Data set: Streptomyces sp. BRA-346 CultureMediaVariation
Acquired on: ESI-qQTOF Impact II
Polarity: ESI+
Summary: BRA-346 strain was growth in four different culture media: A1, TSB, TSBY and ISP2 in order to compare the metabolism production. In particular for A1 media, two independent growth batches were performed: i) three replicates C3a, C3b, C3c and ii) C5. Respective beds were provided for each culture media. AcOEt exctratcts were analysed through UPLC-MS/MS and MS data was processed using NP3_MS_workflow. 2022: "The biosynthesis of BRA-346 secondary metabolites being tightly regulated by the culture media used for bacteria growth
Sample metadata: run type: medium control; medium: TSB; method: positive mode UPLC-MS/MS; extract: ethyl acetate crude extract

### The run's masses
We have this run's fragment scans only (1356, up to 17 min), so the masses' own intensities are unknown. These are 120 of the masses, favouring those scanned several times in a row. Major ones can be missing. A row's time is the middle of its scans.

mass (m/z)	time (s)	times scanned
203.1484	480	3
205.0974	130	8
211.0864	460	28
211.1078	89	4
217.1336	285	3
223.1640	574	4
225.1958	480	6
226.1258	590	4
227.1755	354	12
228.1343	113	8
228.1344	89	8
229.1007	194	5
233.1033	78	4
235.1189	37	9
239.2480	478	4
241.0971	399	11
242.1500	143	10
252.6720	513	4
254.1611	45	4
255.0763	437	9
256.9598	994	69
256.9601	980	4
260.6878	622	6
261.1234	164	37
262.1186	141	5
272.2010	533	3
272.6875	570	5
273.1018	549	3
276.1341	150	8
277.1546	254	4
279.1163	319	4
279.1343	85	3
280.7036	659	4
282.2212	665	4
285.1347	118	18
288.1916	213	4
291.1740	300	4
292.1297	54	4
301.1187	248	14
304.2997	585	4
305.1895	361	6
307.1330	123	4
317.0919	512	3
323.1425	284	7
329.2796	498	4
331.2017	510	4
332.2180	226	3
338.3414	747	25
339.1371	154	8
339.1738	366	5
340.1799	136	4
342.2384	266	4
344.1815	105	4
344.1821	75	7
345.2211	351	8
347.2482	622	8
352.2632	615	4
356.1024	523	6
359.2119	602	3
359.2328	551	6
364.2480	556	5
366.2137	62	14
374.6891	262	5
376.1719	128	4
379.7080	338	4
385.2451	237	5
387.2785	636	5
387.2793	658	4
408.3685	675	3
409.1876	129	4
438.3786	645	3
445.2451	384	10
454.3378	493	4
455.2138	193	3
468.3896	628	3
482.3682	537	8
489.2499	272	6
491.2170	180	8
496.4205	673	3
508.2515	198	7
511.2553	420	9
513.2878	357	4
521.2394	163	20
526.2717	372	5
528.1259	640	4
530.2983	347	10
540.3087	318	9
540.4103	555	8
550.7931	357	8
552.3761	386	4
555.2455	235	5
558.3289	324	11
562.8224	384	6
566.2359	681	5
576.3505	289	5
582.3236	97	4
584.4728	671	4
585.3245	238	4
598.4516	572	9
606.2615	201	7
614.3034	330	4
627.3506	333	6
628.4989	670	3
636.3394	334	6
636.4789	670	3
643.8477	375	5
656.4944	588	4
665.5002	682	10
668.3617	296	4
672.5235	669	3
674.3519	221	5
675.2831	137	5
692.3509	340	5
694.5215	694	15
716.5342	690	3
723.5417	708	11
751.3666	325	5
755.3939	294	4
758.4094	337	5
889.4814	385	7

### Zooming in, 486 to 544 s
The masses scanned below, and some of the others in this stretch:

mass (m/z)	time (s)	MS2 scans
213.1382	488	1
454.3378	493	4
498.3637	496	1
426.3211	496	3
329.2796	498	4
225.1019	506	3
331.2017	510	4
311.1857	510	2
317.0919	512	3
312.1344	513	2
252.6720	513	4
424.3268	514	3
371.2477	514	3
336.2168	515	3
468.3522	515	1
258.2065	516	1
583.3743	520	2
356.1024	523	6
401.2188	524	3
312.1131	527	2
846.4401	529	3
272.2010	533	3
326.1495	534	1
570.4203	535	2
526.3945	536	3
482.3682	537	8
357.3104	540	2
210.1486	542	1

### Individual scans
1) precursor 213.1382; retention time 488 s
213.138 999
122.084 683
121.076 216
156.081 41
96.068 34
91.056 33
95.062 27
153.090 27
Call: Likely formula C14H16N2 ([M+H]+, ion C14H17N2+). Estimated probability 0.98.
Candidates for C14H16N2 [M+H]+, with the chance of each:
3,5-dimethyl-2-(2-phenylethyl)pyrazine, Cc1cnc(CCc2ccccc2)c(C)n1 9%
2,5-dimethyl-3-(2-phenylethyl)pyrazine, Cc1cnc(C)c(CCc2ccccc2)n1 (in silico) 3%
something else 88%
Peak assignments:
121.076 C7H9N2+ (C7H8 lost)
122.084 C7H10N2+•
156.081 C11H10N+ (C3H7N lost)
213.138 C14H17N2+ (precursor)

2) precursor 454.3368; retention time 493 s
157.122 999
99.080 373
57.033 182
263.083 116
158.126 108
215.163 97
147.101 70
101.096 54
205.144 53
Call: Ranked ion formulas (unconfirmed): C22H48NO8+ 0.50. The first would be C22H44O8 as [M+NH4]+. Assuming C22H48NO8+: assigned ions: 205.144 C10H21O4+, 157.122 C9H17O2+, 147.101 C7H15O3+, 101.096 C6H13O+, 99.080 C6H11O+, 57.033 C3H5O+. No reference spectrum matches.

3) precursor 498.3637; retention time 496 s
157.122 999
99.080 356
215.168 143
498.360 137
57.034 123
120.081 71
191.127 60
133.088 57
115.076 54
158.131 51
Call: Ranked ion formulas (unconfirmed): C24H52NO9+ 0.77. The first would be C24H48O9 as [M+NH4]+. Assuming C24H52NO9+: peaks explained: 157.122 C9H17O2+, 115.076 C6H11O2+, 99.080 C6H11O+, 57.034 C3H5O+. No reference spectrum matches.

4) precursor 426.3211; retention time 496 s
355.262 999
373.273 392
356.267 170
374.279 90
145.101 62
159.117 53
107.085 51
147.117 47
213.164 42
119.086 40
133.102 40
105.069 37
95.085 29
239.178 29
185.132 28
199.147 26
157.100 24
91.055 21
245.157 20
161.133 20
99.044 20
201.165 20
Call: [M+NH4]+, C24H40O5, CC(CCC(=O)O)C1CCC2C3C(O)CC4CC(O)CCC4(C)C3CC(O)C12C, cholic acid [level 2].
Peak assignments:
95.085 C7H11+
105.069 C8H9+
107.085 C8H11+
119.086 C9H11+
145.101 C11H13+
147.117 C11H15+
157.100 C12H13+
159.117 C12H15+
161.133 C12H17+
185.132 C14H17+
199.147 C15H19+
213.164 C16H21+
355.262 C24H35O2+
373.273 C24H37O3+ (2 H2O + NH3 lost)

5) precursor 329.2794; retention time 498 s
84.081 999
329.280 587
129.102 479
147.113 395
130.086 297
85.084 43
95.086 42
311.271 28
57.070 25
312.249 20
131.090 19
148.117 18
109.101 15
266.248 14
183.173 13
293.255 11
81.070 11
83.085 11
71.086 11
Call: Neutral formula C18H36N2O3 ([M+H]+); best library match Lys-C12:0, SMILES C(CCCN)C(NC(=O)CCCCCCCCCCC)C(=O)O. The spectrum does not place double bonds or branches.
Peak assignments:
57.070 C4H9+
71.086 C5H11+
81.070 C6H9+
83.085 C6H11+
84.081 C5H10N+
95.086 C7H11+
109.101 C8H13+
129.102 C6H13N2O+
130.086 C6H12NO2+ (C12H25NO lost)
147.113 C6H15N2O2+ (C12H22O lost)
266.248 C17H32NO+ (CH5NO2 lost)
311.271 C18H35N2O2+ (H2O lost)
329.280 C18H37N2O3+ (precursor)

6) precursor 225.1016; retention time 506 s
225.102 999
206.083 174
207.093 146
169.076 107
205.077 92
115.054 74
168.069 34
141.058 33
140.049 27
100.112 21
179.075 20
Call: The ion is C14H13N2O+. Estimated probability 1.00.
Peak assignments:
115.054 C9H7+ (C5H6N2O lost)
140.049 C10H6N+ (C4H7NO lost)
141.058 C10H7N+•
169.076 C11H9N2+ (C3H4O lost)
206.083 C14H10N2+•
207.093 C14H11N2+ (H2O lost)
225.102 C14H13N2O+ (precursor)

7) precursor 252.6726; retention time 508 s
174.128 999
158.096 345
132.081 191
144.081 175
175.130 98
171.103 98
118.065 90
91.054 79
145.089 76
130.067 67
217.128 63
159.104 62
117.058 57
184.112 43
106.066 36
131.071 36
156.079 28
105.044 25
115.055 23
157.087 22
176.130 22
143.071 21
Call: No confident formula. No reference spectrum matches.

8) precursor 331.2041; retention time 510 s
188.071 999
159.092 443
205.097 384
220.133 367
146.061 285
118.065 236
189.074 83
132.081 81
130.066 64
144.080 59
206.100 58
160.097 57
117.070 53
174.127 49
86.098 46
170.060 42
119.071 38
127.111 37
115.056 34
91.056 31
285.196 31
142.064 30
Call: Fragments with one fitting formula: 132.081 C9H10N+, 130.066 C9H8N+, 118.065 C8H8N+, 117.070 C9H9+. No confident formula. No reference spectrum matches.

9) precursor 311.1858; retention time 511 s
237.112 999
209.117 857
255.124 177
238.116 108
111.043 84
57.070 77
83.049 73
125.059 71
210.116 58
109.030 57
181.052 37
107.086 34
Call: Likely formula C17H26O5 ([M+H]+, ion C17H27O5+). Estimated probability 0.81.
Peak assignments:
57.070 C4H9+
83.049 C5H7O+
111.043 C6H7O2+
125.059 C7H9O2+ (C10H18O3 lost)
209.117 C12H17O3+ (C5H10O2 lost)
237.112 C13H17O4+ (C4H10O lost)

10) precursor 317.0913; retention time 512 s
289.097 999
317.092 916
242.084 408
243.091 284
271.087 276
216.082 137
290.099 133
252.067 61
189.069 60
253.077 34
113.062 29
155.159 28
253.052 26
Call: Likely formula C19H12N2O3 ([M+H]+, ion C19H13N2O3+). Estimated probability 0.94.
Candidates for C19H12N2O3 [M+H]+, with the chance of each:
1-benzoyl-9H-pyrido[3,4-b]indole-3-carboxylic acid, O=C(O)c1cc2c([nH]c3ccccc32)c(C(=O)c2ccccc2)n1 16%
something else 84%
Peak assignments:
189.069 C15H9+ (C4H4N2O3 lost)
216.082 C16H10N+ (C3H3NO3 lost)
242.084 C17H10N2+•
243.091 C17H11N2+ (C2H2O3 lost)
252.067 C15H10NO3+ (C4H3N lost)
271.087 C18H11N2O+ (CH2O2 lost)
289.097 C18H13N2O2+ (CO lost)
317.092 C19H13N2O3+ (precursor)

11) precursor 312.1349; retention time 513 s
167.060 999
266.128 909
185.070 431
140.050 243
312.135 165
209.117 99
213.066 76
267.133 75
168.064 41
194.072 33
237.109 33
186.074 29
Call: [M+H]+ of C17H17N3O3; best candidate, uncertain: CC(C)C(NC(=O)c1cc2c(cn1)[nH]c1ccccc12)C(=O)O. Estimated probability 0.56.
Candidates for C17H17N3O3 [M+H]+, with the chance of each:
CC(C)C(NC(=O)c1cc2c(cn1)[nH]c1ccccc12)C(=O)O 56%
CC(C)C(NC(=O)c1nccc2c1[nH]c1ccccc12)C(=O)O (in silico) 5%
something else 39%
Peak assignments:
140.050 C10H6N+ (C7H12N2O3 lost)
167.060 C11H7N2+ (C6H11NO3 lost)
185.070 C11H9N2O+ (C6H9NO2 lost)
213.066 C12H9N2O2+ (C5H9NO lost)
266.128 C16H16N3O+ (CH2O2 lost)
312.135 C17H18N3O3+ (precursor)

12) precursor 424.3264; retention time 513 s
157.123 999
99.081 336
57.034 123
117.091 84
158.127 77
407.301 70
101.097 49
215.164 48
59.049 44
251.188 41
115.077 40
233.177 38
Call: [M+NH4]+ of C21H42O7; best candidate, uncertain: C=CCOCC(C)OCC(C)OCC(C)OCC(C)OCC(C)OCC(C)O. Estimated probability 0.60.
Candidates for C21H42O7 [M+NH4]+, with the chance of each:
C=CCOCC(C)OCC(C)OCC(C)OCC(C)OCC(C)OCC(C)O 60%
something else 40%
Peak assignments:
57.034 C3H5O+
59.049 C3H7O+
99.081 C6H11O+
101.097 C6H13O+
117.091 C6H13O2+
157.123 C9H17O2+
215.164 C12H23O3+
407.301 C21H43O7+ (NH3 lost)

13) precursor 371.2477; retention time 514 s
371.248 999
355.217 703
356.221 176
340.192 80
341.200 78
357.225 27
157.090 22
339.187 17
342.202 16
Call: The ion is C26H31N2+. Estimated probability 0.99.
Peak assignments:
341.200 C24H25N2+ (C2H6 lost)
355.217 C25H27N2+ (CH4 lost)
371.248 C26H31N2+ (precursor)

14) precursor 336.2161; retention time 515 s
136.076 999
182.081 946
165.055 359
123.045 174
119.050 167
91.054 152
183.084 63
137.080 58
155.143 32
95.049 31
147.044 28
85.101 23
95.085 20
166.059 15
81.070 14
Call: [M+H]+, C19H29NO4, C(Cc1ccc(O)cc1)(NC(=O)CCCCCCCCC)C(=O)O, C10:0 N-Acyl Tyrosine [level 2].
Peak assignments:
81.070 C6H9+
85.101 C6H13+
91.054 C7H7+ benzyl/tropylium
95.049 C6H7O+
95.085 C7H11+
119.050 C8H7O+
123.045 C7H7O2+
136.076 C8H10NO+ tyrosine immonium
147.044 C9H7O2+ (C10H23NO2 lost)
155.143 C10H19O+ (C9H11NO3 lost)
165.055 C9H9O3+ (C10H21NO lost)
182.081 C9H12NO3+ (C10H18O lost)

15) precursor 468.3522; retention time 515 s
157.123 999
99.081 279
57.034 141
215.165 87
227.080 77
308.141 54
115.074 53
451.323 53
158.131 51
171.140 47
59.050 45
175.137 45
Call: Likely formula C23H46O8 ([M+NH4]+, ion C23H50NO8+). Estimated probability 0.77.
Peak assignments:
57.034 C3H5O+
59.050 C3H7O+
99.081 C6H11O+
157.123 C9H17O2+
215.165 C12H23O3+

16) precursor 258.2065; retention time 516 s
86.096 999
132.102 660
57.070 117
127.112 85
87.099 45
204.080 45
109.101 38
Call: Leu-C8:0, C14H27NO3, [M+H]+, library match (level 2). SMILES CCCCCCCC(=O)NC(CC(C)C)C(=O)O Isomers are not excluded.
Peak assignments:
57.070 C4H9+
86.096 C5H12N+ (C9H16O3 lost)
109.101 C8H13+ (C6H15NO3 lost)
127.112 C8H15O+ (C6H13NO2 lost)
132.102 C6H14NO2+ (C8H14O lost)

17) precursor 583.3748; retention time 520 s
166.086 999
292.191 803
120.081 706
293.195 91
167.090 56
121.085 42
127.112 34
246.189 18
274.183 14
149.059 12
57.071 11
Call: The ion is C34H51N2O6+. Estimated probability 0.99.
Peak assignments:
120.081 C8H10N+
166.086 C9H12NO2+
292.191 C17H26NO3+

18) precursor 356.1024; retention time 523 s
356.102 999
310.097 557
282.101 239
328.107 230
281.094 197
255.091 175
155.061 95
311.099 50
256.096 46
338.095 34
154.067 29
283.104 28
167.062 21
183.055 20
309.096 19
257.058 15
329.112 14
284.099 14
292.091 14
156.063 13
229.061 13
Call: Likely formula C21H13N3O3 ([M+H]+, ion C21H14N3O3+). Estimated probability 0.96.
Candidates for C21H13N3O3 [M+H]+, with the chance of each:
O=C(O)c1cc2c([nH]c3ccccc32)c(=O)c(-c2c[nH]c3ccccc23)n1 33%
Pityriacitrin B, O=C(O)c1cc2c([nH]c3ccccc32)c(C(=O)c2c[nH]c3ccccc23)n1 4%
something else 63%
Peak assignments:
155.061 C10H7N2+
255.091 C18H11N2+ (C3H3NO3 lost)
281.094 C19H11N3+•
310.097 C20H12N3O+ (CH2O2 lost)
328.107 C20H14N3O2+ (CO lost)
356.102 C21H14N3O3+ (precursor)

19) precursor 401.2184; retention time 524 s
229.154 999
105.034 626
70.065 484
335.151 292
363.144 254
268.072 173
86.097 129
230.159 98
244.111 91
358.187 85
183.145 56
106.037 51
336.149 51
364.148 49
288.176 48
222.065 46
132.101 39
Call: Fragments with one fitting formula: 70.065 C4H8N+. Ranked ion formulas (unconfirmed): C21H29N4O4+ 0.25. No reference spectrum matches.

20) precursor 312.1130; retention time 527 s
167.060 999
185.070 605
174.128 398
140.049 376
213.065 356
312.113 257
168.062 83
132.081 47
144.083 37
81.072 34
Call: Likely formula C20H13N3O ([M+H]+, ion C20H14N3O+). Estimated probability 0.95.
Candidates for C20H13N3O [M+H]+, with the chance of each:
(1H-Indol-3-yl)(9H-pyrido[3,4-b]indol-1-yl)methanone, O=C(c1c[nH]c2ccccc12)c1nccc2c1[nH]c1ccccc12 50%
Marinoquinoline F, O=C(c1c[nH]c2ccccc12)c1nc2ccccc2c2cc[nH]c12 12%
something else 38%
Peak assignments:
140.049 C10H6N+ (C10H8N2O lost)
167.060 C11H7N2+ (C9H7NO lost)
185.070 C11H9N2O+ (C9H5N lost)
312.113 C20H14N3O+ (precursor)

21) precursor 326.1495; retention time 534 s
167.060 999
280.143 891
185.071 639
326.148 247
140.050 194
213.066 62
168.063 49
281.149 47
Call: Likely formula C18H19N3O3 ([M+H]+, ion C18H20N3O3+). Estimated probability 1.00.
Candidates for C18H19N3O3 [M+H]+, with the chance of each:
CCC(C)C(NC(=O)c1cc2c(cn1)[nH]c1ccccc12)C(=O)O 12%
CCC(C)C(NC(=O)c1nccc2c1[nH]c1ccccc12)C(=O)O (in silico) 9%
CC(C)CC(NC(=O)c1cc2c(cn1)[nH]c1ccccc12)C(=O)O 5%
something else 74%
Peak assignments:
140.050 C10H6N+ (C8H14N2O3 lost)
167.060 C11H7N2+ (C7H13NO3 lost)
185.071 C11H9N2O+ (C7H11NO2 lost)
213.066 C12H9N2O2+ (C6H11NO lost)
326.148 C18H20N3O3+ (precursor)

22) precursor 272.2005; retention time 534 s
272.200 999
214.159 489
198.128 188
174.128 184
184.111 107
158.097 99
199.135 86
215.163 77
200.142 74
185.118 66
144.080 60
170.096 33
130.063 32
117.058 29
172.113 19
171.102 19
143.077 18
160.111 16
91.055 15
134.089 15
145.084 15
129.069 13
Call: Ion formula probably C18H26NO+. A better scan would help confirm this. Estimated probability 0.82.
Peak assignments:
144.080 C10H10N+ (C8H16O lost)
158.097 C11H12N+ (C7H14O lost)
170.096 C12H12N+ (C6H14O lost)
174.128 C12H16N+ (C6H10O lost)
184.111 C13H14N+ (C5H12O lost)
198.128 C14H16N+ (C4H10O lost)
199.135 C14H17N+•
214.159 C15H20N+ (C3H6O lost)
272.200 C18H26NO+ (precursor)

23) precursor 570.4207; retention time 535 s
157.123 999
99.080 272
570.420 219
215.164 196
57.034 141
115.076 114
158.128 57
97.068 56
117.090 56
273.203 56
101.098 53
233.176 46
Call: Fragments with one fitting formula: 157.123 C9H17O2+, 115.076 C6H11O2+, 57.034 C3H5O+. No confident formula. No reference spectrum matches.

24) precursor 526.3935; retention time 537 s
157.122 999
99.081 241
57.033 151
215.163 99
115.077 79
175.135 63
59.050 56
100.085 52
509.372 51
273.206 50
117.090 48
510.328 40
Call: Likely formula C26H52O9 ([M+NH4]+, ion C26H56NO9+). Estimated probability 0.86.
Peak assignments:
57.033 C3H5O+
59.050 C3H7O+
99.081 C6H11O+
157.122 C9H17O2+
273.206 C15H29O4+

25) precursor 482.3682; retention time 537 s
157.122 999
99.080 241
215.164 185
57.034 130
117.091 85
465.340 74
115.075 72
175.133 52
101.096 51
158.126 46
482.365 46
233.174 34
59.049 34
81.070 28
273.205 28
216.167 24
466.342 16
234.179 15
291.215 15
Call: Likely formula C24H48O8 ([M+NH4]+, ion C24H52NO8+). Estimated probability 0.98.
Candidates for C24H48O8 [M+NH4]+, with the chance of each:
C=CCOCC(C)OCC(C)OCC(C)OCC(C)OCC(C)OCC(C)OCC(C)O (in silico) 17%
C=CCOC(C)COC(C)COC(C)COC(C)COC(C)COC(C)COC(C)CO (in silico) 3%
something else 80%
Peak assignments:
57.034 C3H5O+
99.080 C6H11O+
101.096 C6H13O+
115.075 C6H11O2+
117.091 C6H13O2+
157.122 C9H17O2+
175.133 C9H19O3+
215.164 C12H23O3+
482.365 C24H52NO8+ (precursor)

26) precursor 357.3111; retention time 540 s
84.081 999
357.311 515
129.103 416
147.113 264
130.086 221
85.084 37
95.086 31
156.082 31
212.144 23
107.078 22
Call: Likely formula C20H40N2O3 ([M+H]+, ion C20H41N2O3+). Estimated probability 0.98.
Candidates for C20H40N2O3 [M+H]+, with the chance of each:
N6-myristoyl lysine, CCCCCCCCCCCCCC(=O)NCCCCC(N)C(=O)O 13%
Lys-C14:0, CCCCCCCCCCCCCC(=O)NC(CCCCN)C(=O)O 13%
something else 74%
Peak assignments:
84.081 C5H10N+
129.103 C6H13N2O+
130.086 C6H12NO2+
147.113 C6H15N2O2+
357.311 C20H41N2O3+ (precursor)

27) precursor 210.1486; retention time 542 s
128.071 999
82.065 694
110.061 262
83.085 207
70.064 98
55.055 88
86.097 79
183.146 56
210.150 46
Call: Likely formula C12H19NO2 ([M+H]+, ion C12H20NO2+). Estimated probability 0.87.
Peak assignments:
55.055 C4H7+ (C8H13NO2 lost)
70.064 C4H8N+ (C8H12O2 lost)
82.065 C5H8N+ (C7H12O2 lost)
83.085 C6H11+ (C6H9NO2 lost)
86.097 C5H12N+ (C7H8O2 lost)
110.061 C6H8NO+ (C6H12O lost)
128.071 C6H10NO2+ (C6H10 lost)
210.150 C12H20NO2+ (precursor)

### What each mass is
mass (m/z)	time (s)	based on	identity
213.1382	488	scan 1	probably C14H16N2 [M+H]+
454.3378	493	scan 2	unassigned
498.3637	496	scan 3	unassigned
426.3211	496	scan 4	putatively cholic acid, C24H40O5 [M+NH4]+
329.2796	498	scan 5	putatively Lys-C12:0 or an isomer, C18H36N2O3 [M+H]+
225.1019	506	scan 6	C14H13N2O+
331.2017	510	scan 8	unassigned
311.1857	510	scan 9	probably C17H26O5 [M+H]+
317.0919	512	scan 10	probably C19H12N2O3 [M+H]+
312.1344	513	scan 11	tentatively CC(C)C(NC(=O)c1cc2c(cn1)[nH]c1ccccc12)C(=O)O, C17H17N3O3 [M+H]+
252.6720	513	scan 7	unassigned
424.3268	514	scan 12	tentatively C=CCOCC(C)OCC(C)OCC(C)OCC(C)OCC(C)OCC(C)O, C21H42O7 [M+NH4]+, usually a lab contaminant
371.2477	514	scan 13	C26H31N2+
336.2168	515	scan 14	putatively C10:0 N-Acyl Tyrosine, C19H29NO4 [M+H]+
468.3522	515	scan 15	probably C23H46O8 [M+NH4]+
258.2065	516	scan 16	putatively Leu-C8:0 or an isomer, C14H27NO3 [M+H]+
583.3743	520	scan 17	C34H51N2O6+
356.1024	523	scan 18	probably C21H13N3O3 [M+H]+
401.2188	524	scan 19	unassigned
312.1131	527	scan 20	probably C20H13N3O [M+H]+
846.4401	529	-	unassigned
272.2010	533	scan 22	tentatively C18H26NO+
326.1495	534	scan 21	probably C18H19N3O3 [M+H]+
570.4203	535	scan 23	unassigned
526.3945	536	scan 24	probably C26H52O9 [M+NH4]+
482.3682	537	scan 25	probably C24H48O8 [M+NH4]+
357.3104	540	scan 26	probably C20H40N2O3 [M+H]+
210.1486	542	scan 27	probably C12H19NO2 [M+H]+